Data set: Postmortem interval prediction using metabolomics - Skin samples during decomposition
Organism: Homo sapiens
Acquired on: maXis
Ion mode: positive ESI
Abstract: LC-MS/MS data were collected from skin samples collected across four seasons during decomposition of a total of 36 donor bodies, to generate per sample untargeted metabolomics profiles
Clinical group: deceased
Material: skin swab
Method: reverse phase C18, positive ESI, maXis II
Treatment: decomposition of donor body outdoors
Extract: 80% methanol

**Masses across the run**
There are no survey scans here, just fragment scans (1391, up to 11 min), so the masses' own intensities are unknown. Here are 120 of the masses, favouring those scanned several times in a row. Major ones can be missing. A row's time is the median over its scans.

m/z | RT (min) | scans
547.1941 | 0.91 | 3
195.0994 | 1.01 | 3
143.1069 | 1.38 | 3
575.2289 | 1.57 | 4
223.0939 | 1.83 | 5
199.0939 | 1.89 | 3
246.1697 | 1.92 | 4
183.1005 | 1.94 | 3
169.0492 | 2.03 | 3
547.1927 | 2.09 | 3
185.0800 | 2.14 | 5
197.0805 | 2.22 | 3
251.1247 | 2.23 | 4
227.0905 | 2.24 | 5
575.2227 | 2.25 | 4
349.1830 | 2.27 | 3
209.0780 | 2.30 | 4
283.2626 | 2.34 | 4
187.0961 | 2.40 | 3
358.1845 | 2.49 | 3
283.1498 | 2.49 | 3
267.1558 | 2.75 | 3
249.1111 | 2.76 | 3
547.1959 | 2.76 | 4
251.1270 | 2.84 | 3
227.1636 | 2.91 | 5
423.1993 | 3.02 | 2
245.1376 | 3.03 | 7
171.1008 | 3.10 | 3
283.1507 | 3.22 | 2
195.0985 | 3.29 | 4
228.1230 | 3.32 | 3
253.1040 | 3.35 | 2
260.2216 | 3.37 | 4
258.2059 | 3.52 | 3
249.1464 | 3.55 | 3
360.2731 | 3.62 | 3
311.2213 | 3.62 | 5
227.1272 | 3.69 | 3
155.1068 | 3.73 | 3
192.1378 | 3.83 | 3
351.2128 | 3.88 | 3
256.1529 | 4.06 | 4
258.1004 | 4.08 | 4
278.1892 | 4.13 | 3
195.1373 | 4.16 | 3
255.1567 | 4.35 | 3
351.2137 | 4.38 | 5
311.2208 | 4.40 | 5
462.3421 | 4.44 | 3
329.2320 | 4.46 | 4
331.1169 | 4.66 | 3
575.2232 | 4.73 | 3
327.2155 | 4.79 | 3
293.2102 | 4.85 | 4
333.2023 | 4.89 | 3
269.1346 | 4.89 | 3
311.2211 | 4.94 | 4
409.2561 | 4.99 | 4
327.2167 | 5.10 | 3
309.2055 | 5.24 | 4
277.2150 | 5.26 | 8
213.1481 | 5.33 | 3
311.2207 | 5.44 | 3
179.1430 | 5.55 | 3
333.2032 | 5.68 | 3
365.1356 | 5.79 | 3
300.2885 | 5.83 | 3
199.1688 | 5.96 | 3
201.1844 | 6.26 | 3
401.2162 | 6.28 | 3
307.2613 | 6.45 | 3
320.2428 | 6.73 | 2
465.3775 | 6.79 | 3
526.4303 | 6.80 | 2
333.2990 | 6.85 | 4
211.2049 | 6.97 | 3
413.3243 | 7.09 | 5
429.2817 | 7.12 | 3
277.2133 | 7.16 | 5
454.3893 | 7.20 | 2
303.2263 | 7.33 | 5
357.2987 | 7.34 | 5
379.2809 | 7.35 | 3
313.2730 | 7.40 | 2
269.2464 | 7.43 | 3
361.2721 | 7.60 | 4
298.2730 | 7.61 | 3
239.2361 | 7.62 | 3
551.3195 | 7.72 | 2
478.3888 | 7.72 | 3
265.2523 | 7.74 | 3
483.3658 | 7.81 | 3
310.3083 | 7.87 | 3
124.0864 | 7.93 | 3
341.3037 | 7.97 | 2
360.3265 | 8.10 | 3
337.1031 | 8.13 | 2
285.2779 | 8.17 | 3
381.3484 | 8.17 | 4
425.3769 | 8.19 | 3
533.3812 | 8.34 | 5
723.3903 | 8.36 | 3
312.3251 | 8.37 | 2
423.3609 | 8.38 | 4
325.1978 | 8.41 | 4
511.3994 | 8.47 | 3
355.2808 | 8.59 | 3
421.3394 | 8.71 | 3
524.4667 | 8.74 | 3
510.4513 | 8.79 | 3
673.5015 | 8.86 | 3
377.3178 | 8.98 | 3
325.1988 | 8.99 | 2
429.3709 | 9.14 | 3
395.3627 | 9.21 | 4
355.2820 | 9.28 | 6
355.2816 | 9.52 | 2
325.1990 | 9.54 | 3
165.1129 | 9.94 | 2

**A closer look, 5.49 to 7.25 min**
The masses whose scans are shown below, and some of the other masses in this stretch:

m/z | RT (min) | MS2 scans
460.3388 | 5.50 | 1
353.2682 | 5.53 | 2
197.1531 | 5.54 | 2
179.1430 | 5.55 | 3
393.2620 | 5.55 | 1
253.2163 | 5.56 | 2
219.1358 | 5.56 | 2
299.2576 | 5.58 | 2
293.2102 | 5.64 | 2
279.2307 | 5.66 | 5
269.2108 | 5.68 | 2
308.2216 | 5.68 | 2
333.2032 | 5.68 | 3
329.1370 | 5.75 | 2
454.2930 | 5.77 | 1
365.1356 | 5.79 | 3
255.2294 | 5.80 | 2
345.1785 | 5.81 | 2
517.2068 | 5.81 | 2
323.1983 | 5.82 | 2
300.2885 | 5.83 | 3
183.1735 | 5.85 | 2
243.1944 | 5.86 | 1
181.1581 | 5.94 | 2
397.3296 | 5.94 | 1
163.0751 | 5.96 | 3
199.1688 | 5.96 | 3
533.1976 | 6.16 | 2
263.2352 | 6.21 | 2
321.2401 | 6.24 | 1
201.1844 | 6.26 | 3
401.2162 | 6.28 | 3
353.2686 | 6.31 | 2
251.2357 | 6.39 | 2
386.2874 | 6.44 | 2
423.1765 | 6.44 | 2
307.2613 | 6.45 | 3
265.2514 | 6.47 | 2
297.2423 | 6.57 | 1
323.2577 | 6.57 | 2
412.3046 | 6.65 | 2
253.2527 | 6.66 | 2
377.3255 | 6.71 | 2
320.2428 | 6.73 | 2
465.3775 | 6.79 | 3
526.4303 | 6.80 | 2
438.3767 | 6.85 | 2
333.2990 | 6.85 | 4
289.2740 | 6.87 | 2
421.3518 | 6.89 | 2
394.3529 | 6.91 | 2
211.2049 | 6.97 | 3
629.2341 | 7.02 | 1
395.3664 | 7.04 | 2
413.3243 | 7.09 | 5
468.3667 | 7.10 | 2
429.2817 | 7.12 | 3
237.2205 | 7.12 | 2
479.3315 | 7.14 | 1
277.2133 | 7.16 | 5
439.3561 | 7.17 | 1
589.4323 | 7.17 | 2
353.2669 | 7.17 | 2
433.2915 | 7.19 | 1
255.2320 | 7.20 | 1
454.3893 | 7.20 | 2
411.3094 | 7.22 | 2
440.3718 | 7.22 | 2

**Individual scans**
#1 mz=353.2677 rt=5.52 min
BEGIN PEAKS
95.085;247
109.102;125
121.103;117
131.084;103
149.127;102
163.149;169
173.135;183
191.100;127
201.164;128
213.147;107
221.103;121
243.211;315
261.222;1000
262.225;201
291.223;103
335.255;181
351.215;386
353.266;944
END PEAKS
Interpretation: C21H37O4+; most likely C21H36O4 as [M+H]+. No structure assigned. Confidence 0.74.
Fragment ions:
m/z 353.266 precursor
m/z 335.255 C21H35O3+ (H2O lost)
m/z 261.222 C18H29O+ (C3H8O3 lost)
m/z 243.211 C18H27+
m/z 213.147 C12H21O3+
m/z 163.149 C12H19+
m/z 131.084 C10H11+
m/z 109.102 C8H13+
m/z 95.085 C7H11+

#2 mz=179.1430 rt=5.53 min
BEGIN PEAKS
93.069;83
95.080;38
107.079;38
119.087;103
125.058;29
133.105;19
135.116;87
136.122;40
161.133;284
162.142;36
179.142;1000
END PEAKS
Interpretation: The ion is C12H19O+. Confidence 1.00.
Fragment ions:
m/z 179.142 precursor
m/z 161.133 C12H17+ (H2O lost)
m/z 135.116 C10H15+ (C2H4O lost)
m/z 119.087 C9H11+ (C3H8O lost)
m/z 93.069 C7H9+ (C5H10O lost)

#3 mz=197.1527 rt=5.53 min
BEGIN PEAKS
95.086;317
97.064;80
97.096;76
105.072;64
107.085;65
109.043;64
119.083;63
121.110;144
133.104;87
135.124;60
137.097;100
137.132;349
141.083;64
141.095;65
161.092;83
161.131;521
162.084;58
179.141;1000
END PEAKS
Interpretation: C12H21O2+; most likely C12H20O2 as [M+H]+. No structure assigned. Confidence 0.91. Likely class: Lactones.
Structure candidates for C12H20O2 [M+H]+, most likely first:
0.32 6-Dodecen-4-olide, CCCCCC=CCC1CCC(=O)O1
0.12 6,6,10-trimethyl-1-oxaspiro[4.5]decan-2-one, CC1CCCC(C)(C)C12CCC(=O)O2
0.07 5-[(E)-oct-3-enyl]oxolan-2-one, CCCCC=CCCC1CCC(=O)O1
0.49 other
Fragment ions:
m/z 161.131 C12H17+ (2 H2O lost)
m/z 137.132 C10H17+ (C2H4O2 lost)
m/z 137.097 C9H13O+ (C3H8O lost)
m/z 107.085 C8H11+ (C4H10O2 lost)
m/z 97.064 C6H9O+
m/z 95.086 C7H11+

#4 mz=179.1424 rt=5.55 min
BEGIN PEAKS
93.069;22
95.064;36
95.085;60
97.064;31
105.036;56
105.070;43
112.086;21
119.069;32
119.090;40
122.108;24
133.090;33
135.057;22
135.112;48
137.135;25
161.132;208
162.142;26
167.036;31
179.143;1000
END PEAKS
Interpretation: Appears at about the same time as scan 3, and the two masses fit one molecule, C12H20O2, as [M+H]+ there and [M+H-H2O]+ here. So this ion is probably C12H19O+.
Structure candidates for C12H18O [M+H]+, most likely first:
0.09 2-cyclohexylidenecyclohexan-1-one, O=C1CCCCC1=C1CCCCC1
0.08 8,8a-dimethyl-2,3,4,4a,5,8-hexahydronaphthalen-1-one, CC1C=CCC2CCCC(=O)C12C
0.07 Bicyclo[4.3.0]nonan-2-one, 8-isopropylidene-, CC(C)=C1CC2CCCC(=O)C2C1
0.04 C=CC12CCCCC1C1OC1CC2
0.72 other
Fragment ions:
m/z 179.143 precursor
m/z 161.132 C12H17+ (H2O lost)
m/z 105.070 C8H9+ (C4H10O lost)
m/z 97.064 C6H9O+ (C6H10 lost)
m/z 95.085 C7H11+ (C5H8O lost)
m/z 93.069 C7H9+ (C5H10O lost)

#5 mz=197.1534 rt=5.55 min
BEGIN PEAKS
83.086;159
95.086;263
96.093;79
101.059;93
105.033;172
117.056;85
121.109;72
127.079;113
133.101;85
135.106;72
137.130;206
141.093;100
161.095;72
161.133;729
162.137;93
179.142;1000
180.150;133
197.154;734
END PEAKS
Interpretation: The ion is C12H21O2+. Confidence 1.00.
Fragment ions:
m/z 197.154 precursor
m/z 179.142 C12H19O+ (H2O lost)
m/z 161.133 C12H17+ (2 H2O lost)
m/z 141.093 C8H13O2+ (C4H8 lost)
m/z 133.101 C10H13+
m/z 101.059 C5H9O2+ (C7H12 lost)
m/z 95.086 C7H11+
m/z 83.086 C6H11+

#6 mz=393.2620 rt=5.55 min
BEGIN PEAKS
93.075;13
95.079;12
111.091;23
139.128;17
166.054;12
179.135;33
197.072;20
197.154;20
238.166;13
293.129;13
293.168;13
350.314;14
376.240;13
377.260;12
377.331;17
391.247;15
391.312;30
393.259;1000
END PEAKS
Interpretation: Mass differences fit NH3 to 376.240. No formula scored well. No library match.

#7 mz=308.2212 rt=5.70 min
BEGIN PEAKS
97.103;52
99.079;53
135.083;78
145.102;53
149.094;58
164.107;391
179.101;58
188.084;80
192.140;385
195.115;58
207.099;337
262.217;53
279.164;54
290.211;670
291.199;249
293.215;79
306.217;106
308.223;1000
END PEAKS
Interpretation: The ion is C18H30NO3+. Confidence 0.93.
Structure candidates for C18H29NO3 [M+H]+, most likely first:
0.17 O=C(O)CC1(CN2CC3(CCCCC3)CC2=O)CCCCC1
0.83 other
Fragment ions:
m/z 308.223 precursor
m/z 290.211 C18H28NO2+ (H2O lost)
m/z 262.217 C17H28NO+ (CH2O2 lost)
m/z 195.115 C15H15+
m/z 192.140 C12H18NO+
m/z 164.107 C10H14NO+
m/z 145.102 C11H13+
m/z 99.079 C6H11O+
m/z 97.103 C7H13+

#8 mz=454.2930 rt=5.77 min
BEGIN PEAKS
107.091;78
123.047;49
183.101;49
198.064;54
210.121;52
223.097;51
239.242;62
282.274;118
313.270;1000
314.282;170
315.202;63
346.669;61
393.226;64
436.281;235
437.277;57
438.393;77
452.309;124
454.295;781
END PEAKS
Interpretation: lysophosphatidylethanolamine; LPE 16:0; C21H44NO7P; [M+H]+.
Fragment ions:
m/z 454.295 precursor
m/z 436.281 C21H43NO6P+ (H2O lost)
m/z 223.097 C12H15O4+
m/z 183.101 C10H15O3+

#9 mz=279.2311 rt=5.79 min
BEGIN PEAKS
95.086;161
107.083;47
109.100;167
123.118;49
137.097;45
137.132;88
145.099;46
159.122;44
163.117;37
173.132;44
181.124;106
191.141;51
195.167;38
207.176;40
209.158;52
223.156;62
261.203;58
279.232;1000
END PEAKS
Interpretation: The ion is C18H31O2+. Confidence 0.91.
Fragment ions:
m/z 279.232 precursor
m/z 207.176 C14H23O+ (C4H8O lost)
m/z 191.141 C13H19O+ (C5H12O lost)
m/z 181.124 C11H17O2+ (C7H14 lost)
m/z 137.132 C10H17+
m/z 137.097 C9H13O+
m/z 123.118 C9H15+
m/z 109.100 C8H13+
m/z 95.086 C7H11+

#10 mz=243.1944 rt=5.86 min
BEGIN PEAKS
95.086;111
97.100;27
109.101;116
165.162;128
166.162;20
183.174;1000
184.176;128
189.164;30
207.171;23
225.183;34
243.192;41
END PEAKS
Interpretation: C14H27O3+; most likely C14H26O3 as [M+H]+. No structure assigned. Confidence 0.71.
Fragment ions:
m/z 183.174 C12H23O+ (C2H4O2 lost)
m/z 165.162 C12H21+ (C2H6O3 lost)
m/z 109.101 C8H13+
m/z 95.086 C7H11+

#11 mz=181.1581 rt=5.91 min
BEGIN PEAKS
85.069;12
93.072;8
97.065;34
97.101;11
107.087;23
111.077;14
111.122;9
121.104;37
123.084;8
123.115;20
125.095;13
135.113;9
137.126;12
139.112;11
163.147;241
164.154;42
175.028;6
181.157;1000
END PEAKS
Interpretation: The ion is C12H21O+. Confidence 1.00.
Fragment ions:
m/z 181.157 precursor
m/z 163.147 C12H19+ (H2O lost)
m/z 139.112 C9H15O+ (C3H6 lost)
m/z 125.095 C8H13O+ (C4H8 lost)
m/z 123.115 C9H15+ (C3H6O lost)
m/z 107.087 C8H11+ (C4H10O lost)
m/z 97.101 C7H13+ (C5H8O lost)
m/z 97.065 C6H9O+ (C6H12 lost)

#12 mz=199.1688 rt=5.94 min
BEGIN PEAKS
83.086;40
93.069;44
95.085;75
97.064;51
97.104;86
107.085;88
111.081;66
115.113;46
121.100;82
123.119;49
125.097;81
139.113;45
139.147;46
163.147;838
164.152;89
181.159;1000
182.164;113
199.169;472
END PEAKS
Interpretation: [M+H]+ of C12H22O2; probably gamma-Dodecalactone, CCCCCCCCC1CCC(=O)O1 or a near isomer. Confidence 0.73. Likely class: Lactones.
Fragment ions:
m/z 199.169 precursor
m/z 181.159 C12H21O+ (H2O lost)
m/z 163.147 C12H19+ (2 H2O lost)
m/z 139.147 C10H19+ (C2H4O2 lost)
m/z 139.113 C9H15O+ (C3H8O lost)
m/z 125.097 C8H13O+ (C4H10O lost)
m/z 121.100 C9H13+
m/z 115.113 C7H15O+ (C5H8O lost)
m/z 111.081 C7H11O+ (C5H12O lost)
m/z 107.085 C8H11+
m/z 97.064 C6H9O+
m/z 95.085 C7H11+
m/z 93.069 C7H9+
m/z 83.086 C6H11+

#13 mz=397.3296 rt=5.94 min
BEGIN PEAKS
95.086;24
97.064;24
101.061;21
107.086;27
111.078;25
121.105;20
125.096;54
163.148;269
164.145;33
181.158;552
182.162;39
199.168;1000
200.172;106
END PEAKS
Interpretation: Elutes with scan 12, and together they fit one molecule, C12H22O2, as [M+H]+ there and [2M+H]+ here. That would make the ion C24H45O4+.
Fragment ions:
m/z 199.168 C12H23O2+
m/z 181.158 C12H21O+
m/z 163.148 C12H19+
m/z 125.096 C8H13O+

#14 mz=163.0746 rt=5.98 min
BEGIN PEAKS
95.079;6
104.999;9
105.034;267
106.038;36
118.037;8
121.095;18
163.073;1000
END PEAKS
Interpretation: The ion is C10H11O2+. Confidence 0.99.
Structure candidates for C10H10O2 [M+H]+, most likely first:
0.13 Allyl benzoate, C=CCOC(=O)c1ccccc1
0.09 1-(7-methoxycyclohepta-1,3,4,6-tetraen-1-yl)ethanone, COC1=CC=C=CC=C1C(C)=O
0.08 Benzoylacetone, CC(=O)CC(=O)c1ccccc1
0.05 1-hexa-1,3,5-triynoxybutan-2-ol, C#CC#CC#COCC(O)CC
0.04 [6-(2-methoxyethenyl)cyclohexa-2,4-dien-1-ylidene]methanone, COC=CC1C=CC=CC1=C=O
0.61 other
Fragment ions:
m/z 105.034 C7H5O+ (C3H6O lost)

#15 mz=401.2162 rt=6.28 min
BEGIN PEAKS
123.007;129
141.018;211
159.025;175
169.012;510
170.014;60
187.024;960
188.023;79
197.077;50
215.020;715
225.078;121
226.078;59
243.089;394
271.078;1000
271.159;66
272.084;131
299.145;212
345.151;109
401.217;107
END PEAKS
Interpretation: C20H33O8+; most likely C20H32O8 as [M+H]+. No structure assigned. Confidence 0.97. Likely class: Carboxylic acids and derivatives.
Fragment ions:
m/z 401.217 precursor
m/z 345.151 C16H25O8+ (C4H8 lost)
m/z 271.078 C12H15O7+
m/z 243.089 C11H15O6+
m/z 225.078 C11H13O5+
m/z 215.020 C8H7O7+
m/z 187.024 C7H7O6+
m/z 169.012 C7H5O5+
m/z 141.018 C6H5O4+

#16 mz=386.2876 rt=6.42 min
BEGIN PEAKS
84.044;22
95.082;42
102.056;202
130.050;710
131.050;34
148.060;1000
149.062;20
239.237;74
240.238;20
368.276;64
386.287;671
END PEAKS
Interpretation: [M+H]+ of C21H39NO5; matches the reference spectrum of CCCCCCCCCCCCCCCC(=O)NC(CCC(=O)O)C(=O)O. Branching and double-bond position are not determined by this spectrum.
Fragment ions:
m/z 386.287 precursor
m/z 239.237 C16H31O+
m/z 148.060 C5H10NO4+
m/z 130.050 C5H8NO3+
m/z 102.056 C4H8NO2+
m/z 84.044 C4H6NO+

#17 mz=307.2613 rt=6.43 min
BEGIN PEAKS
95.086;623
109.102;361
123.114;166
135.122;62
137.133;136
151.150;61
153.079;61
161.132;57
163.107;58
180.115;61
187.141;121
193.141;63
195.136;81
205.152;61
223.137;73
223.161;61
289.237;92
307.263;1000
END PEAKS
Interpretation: The ion is C20H35O2+. Confidence 0.98. Likely class: Fatty Acyls.
Fragment ions:
m/z 307.263 precursor
m/z 195.136 C12H19O2+
m/z 161.132 C12H17+
m/z 151.150 C11H19+
m/z 137.133 C10H17+
m/z 109.102 C8H13+
m/z 95.086 C7H11+

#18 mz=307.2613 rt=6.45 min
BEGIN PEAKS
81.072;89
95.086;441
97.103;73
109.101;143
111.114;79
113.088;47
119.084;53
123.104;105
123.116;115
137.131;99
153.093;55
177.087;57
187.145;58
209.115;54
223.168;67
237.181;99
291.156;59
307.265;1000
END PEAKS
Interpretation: The ion is C20H35O2+. Confidence 0.98.
Fragment ions:
m/z 307.265 precursor
m/z 223.168 C14H23O2+ (C6H12 lost)
m/z 153.093 C9H13O2+
m/z 137.131 C10H17+
m/z 123.116 C9H15+
m/z 119.084 C9H11+
m/z 109.101 C8H13+
m/z 95.086 C7H11+

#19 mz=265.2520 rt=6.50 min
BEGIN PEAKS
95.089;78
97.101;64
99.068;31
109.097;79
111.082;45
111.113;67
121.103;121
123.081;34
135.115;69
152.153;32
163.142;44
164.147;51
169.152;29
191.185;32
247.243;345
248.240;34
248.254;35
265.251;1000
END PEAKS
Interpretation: The ion is C18H33O+. Confidence 0.99.
Fragment ions:
m/z 265.251 precursor
m/z 247.243 C18H31+ (H2O lost)
m/z 123.081 C8H11O+
m/z 121.103 C9H13+
m/z 111.082 C7H11O+
m/z 97.101 C7H13+

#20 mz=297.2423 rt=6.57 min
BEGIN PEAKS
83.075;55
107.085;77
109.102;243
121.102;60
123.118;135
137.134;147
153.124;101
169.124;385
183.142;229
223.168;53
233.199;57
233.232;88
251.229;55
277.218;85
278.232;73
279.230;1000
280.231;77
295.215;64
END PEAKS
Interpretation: The ion is C18H33O3+. Confidence 0.99.
Fragment ions:
m/z 279.230 C18H31O2+ (H2O lost)
m/z 223.168 C14H23O2+ (C4H10O lost)
m/z 169.124 C10H17O2+
m/z 137.134 C10H17+
m/z 123.118 C9H15+
m/z 121.102 C9H13+
m/z 109.102 C8H13+
m/z 107.085 C8H11+

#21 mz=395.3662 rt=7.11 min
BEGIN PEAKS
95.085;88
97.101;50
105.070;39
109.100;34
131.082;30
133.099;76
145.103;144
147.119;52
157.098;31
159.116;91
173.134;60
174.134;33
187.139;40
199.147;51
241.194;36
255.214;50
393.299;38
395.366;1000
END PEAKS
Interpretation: Ion formula probably C29H47+. A better scan would help confirm this.

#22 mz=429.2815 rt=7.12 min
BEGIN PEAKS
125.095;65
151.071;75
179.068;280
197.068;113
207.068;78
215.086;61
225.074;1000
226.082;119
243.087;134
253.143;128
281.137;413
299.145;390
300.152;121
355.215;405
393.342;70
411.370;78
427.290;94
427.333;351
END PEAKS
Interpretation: C23H41O7+; most likely C23H40O7 as [M+H]+. No structure assigned. A better scan would help confirm this. Confidence 0.79.
Fragment ions:
m/z 355.215 C19H31O6+ (C4H10O lost)
m/z 253.143 C14H21O4+
m/z 243.087 C11H15O6+
m/z 225.074 C11H13O5+
m/z 125.095 C8H13O+

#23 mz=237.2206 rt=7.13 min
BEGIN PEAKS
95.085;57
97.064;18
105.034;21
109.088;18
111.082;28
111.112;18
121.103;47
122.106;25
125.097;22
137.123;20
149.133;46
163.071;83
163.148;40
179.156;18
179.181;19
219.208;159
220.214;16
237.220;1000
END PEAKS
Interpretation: The ion is C16H29O+. Confidence 0.99.
Fragment ions:
m/z 237.220 precursor
m/z 219.208 C16H27+ (H2O lost)
m/z 179.181 C13H23+ (C3H6O lost)
m/z 163.148 C12H19+ (C4H10O lost)
m/z 149.133 C11H17+ (C5H12O lost)
m/z 125.097 C8H13O+
m/z 111.082 C7H11O+
m/z 97.064 C6H9O+
m/z 95.085 C7H11+

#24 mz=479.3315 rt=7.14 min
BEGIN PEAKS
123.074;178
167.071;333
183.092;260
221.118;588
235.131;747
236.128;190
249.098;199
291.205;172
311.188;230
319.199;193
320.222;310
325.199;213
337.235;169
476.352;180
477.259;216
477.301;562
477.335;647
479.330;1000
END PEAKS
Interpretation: Ion formula probably C26H48NaO6+. A better scan would help confirm this.

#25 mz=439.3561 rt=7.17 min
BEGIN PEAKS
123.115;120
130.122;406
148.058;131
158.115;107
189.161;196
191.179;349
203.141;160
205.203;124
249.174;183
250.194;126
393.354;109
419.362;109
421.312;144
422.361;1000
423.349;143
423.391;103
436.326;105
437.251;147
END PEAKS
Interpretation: Ion formula probably C30H47O2+. A better scan would help confirm this. Some main peaks are unassigned, so the spectrum may be mixed.

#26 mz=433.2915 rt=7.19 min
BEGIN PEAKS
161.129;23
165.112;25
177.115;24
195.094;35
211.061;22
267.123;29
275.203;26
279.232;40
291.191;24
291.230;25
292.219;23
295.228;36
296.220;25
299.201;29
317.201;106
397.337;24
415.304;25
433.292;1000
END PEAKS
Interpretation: Ion formula probably C24H42NaO5+. Another ion of the same compound would help confirm this.

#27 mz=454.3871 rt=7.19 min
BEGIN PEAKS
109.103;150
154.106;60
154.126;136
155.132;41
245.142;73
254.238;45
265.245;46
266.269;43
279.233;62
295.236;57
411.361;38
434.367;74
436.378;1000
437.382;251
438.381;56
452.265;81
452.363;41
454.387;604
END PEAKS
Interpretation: Ion formula probably C27H52NO4+. Confidence 0.81.
Fragment ions:
m/z 454.387 precursor
m/z 436.378 C27H50NO3+ (H2O lost)
m/z 279.233 C18H31O2+
m/z 109.103 C8H13+

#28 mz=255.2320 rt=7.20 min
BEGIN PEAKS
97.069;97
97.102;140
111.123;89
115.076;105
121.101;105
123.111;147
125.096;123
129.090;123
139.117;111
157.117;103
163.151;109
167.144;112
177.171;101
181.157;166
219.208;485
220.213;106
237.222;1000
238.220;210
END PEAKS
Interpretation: C16H31O2+; most likely C16H30O2 as [M+H]+. No structure assigned. Confidence 0.75.
Structure candidates for C16H30O2 [M+H]+, most likely first:
0.15 5-Dodecyldihydro-2(3H)-furanone, CCCCCCCCCCCCC1CCC(=O)O1
0.85 other
Fragment ions:
m/z 237.222 C16H29O+ (H2O lost)
m/z 167.144 C11H19O+ (C5H12O lost)
m/z 129.090 C7H13O2+
m/z 125.096 C8H13O+
m/z 121.101 C9H13+
m/z 115.076 C6H11O2+
m/z 97.102 C7H13+

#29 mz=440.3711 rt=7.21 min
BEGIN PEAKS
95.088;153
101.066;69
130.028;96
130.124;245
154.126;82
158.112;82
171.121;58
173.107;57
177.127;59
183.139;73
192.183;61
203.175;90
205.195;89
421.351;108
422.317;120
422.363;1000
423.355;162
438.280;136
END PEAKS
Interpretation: Ion formula probably C26H50NO4+. Confidence 0.63.
Fragment ions:
m/z 422.363 C26H48NO3+ (H2O lost)
m/z 205.195 C15H25+
m/z 183.139 C11H19O2+
m/z 177.127 C12H17O+
m/z 130.124 C7H16NO+

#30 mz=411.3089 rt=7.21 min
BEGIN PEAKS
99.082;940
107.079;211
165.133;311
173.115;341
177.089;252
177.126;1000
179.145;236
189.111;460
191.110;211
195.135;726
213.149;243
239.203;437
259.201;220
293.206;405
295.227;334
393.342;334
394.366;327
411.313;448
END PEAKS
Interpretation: Ion formula probably C24H43O5+. Some main peaks are unassigned, so the spectrum may be mixed.

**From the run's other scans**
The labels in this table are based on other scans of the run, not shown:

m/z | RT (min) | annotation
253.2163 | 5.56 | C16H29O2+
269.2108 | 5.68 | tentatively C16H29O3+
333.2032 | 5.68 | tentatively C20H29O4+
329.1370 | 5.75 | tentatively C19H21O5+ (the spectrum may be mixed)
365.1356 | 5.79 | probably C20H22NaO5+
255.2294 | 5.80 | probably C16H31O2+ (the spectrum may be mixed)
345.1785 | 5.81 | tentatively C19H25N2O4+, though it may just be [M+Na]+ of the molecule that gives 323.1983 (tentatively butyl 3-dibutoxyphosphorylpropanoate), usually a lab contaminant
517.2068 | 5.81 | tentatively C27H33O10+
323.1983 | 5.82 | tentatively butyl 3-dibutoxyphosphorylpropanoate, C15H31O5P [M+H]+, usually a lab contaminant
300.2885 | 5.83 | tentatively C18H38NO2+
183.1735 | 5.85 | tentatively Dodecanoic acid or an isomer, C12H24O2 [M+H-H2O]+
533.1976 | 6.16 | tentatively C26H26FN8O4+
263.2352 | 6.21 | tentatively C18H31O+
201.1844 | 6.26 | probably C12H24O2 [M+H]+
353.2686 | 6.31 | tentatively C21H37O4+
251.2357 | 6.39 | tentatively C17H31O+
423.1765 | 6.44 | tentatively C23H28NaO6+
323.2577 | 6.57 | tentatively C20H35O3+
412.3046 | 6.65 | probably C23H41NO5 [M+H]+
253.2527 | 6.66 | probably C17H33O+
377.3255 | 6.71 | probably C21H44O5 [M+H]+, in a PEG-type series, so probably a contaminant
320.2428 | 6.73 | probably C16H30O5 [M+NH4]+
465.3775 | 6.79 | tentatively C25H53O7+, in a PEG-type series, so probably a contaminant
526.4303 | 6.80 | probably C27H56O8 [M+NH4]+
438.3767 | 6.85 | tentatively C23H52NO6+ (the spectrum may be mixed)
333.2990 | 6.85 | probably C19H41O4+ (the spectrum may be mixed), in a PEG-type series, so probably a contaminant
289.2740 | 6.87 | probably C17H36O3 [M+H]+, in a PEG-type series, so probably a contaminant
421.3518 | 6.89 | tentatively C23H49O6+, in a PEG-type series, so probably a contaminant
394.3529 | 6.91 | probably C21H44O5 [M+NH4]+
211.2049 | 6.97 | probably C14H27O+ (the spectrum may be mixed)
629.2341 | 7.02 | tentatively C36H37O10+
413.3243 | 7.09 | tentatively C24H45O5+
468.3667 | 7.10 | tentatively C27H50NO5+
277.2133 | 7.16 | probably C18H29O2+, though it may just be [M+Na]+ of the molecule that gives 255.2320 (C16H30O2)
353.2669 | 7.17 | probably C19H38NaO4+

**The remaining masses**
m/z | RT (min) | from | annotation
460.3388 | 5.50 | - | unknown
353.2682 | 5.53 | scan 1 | probably C21H36O4 [M+H]+
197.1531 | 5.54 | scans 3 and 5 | probably C12H20O2 [M+H]+
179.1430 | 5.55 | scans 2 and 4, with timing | probably [M+H-H2O]+ of the molecule that gives 197.1531 (C12H20O2)
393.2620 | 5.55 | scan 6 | unknown
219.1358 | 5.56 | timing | probably [M+Na]+ of the molecule that gives 197.1531 (C12H20O2)
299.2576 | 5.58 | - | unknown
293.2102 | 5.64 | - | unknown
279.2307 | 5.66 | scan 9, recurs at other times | C18H31O2+ (perhaps background, or a peak's tail)
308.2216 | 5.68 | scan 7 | C18H30NO3+
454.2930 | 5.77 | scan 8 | LPE 16:0, C21H44NO7P [M+H]+
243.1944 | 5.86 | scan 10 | probably C14H26O3 [M+H]+
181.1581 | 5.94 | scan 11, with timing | probably [M+H-H2O]+ of the molecule that gives 199.1688 (likely gamma-Dodecalactone or an isomer)
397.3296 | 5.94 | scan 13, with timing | probably [2M+H]+ of the molecule that gives 199.1688 (likely gamma-Dodecalactone or an isomer)
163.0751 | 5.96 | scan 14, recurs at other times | C10H11O2+ (perhaps background, or a peak's tail)
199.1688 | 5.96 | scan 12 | likely gamma-Dodecalactone or an isomer, C12H22O2 [M+H]+
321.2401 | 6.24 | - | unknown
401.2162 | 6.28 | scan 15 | probably C20H32O8 [M+H]+
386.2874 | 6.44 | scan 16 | putatively CCCCCCCCCCCCCCCC(=O)NC(CCC(=O)O)C(=O)O or an isomer, C21H39NO5 [M+H]+
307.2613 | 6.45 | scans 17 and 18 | C20H35O2+
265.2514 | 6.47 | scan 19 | C18H33O+
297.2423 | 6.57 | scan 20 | C18H33O3+
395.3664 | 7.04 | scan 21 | tentatively C29H47+
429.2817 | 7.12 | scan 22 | probably C23H40O7 [M+H]+
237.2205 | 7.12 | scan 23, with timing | probably [M+H-H2O]+ of the molecule that gives 255.2320 (C16H30O2)
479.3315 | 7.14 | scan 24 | tentatively C26H48NaO6+
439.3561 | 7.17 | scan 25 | tentatively C30H47O2+ (the spectrum may be mixed)
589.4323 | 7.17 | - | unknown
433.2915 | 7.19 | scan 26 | tentatively C24H42NaO5+
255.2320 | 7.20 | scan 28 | probably C16H30O2 [M+H]+
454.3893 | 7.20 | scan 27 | tentatively C27H52NO4+
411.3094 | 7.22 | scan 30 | tentatively C24H43O5+ (the spectrum may be mixed)
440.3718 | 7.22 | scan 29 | tentatively C26H50NO4+

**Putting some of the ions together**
- At 5.54 min, 3 masses probably come from one molecule, C12H20O2: 197.1531 [M+H]+, 219.1358 [M+Na]+ and 179.1430 [M+H-H2O]+.
- At 5.96 min, 3 masses probably come from one molecule, likely gamma-Dodecalactone or an isomer (C12H22O2): 199.1688 [M+H]+, 181.1581 [M+H-H2O]+ and 397.3296 [2M+H]+.
- At 7.20 min, 2 masses probably come from one molecule, C16H30O2: 255.2320 [M+H]+ and 237.2205 [M+H-H2O]+.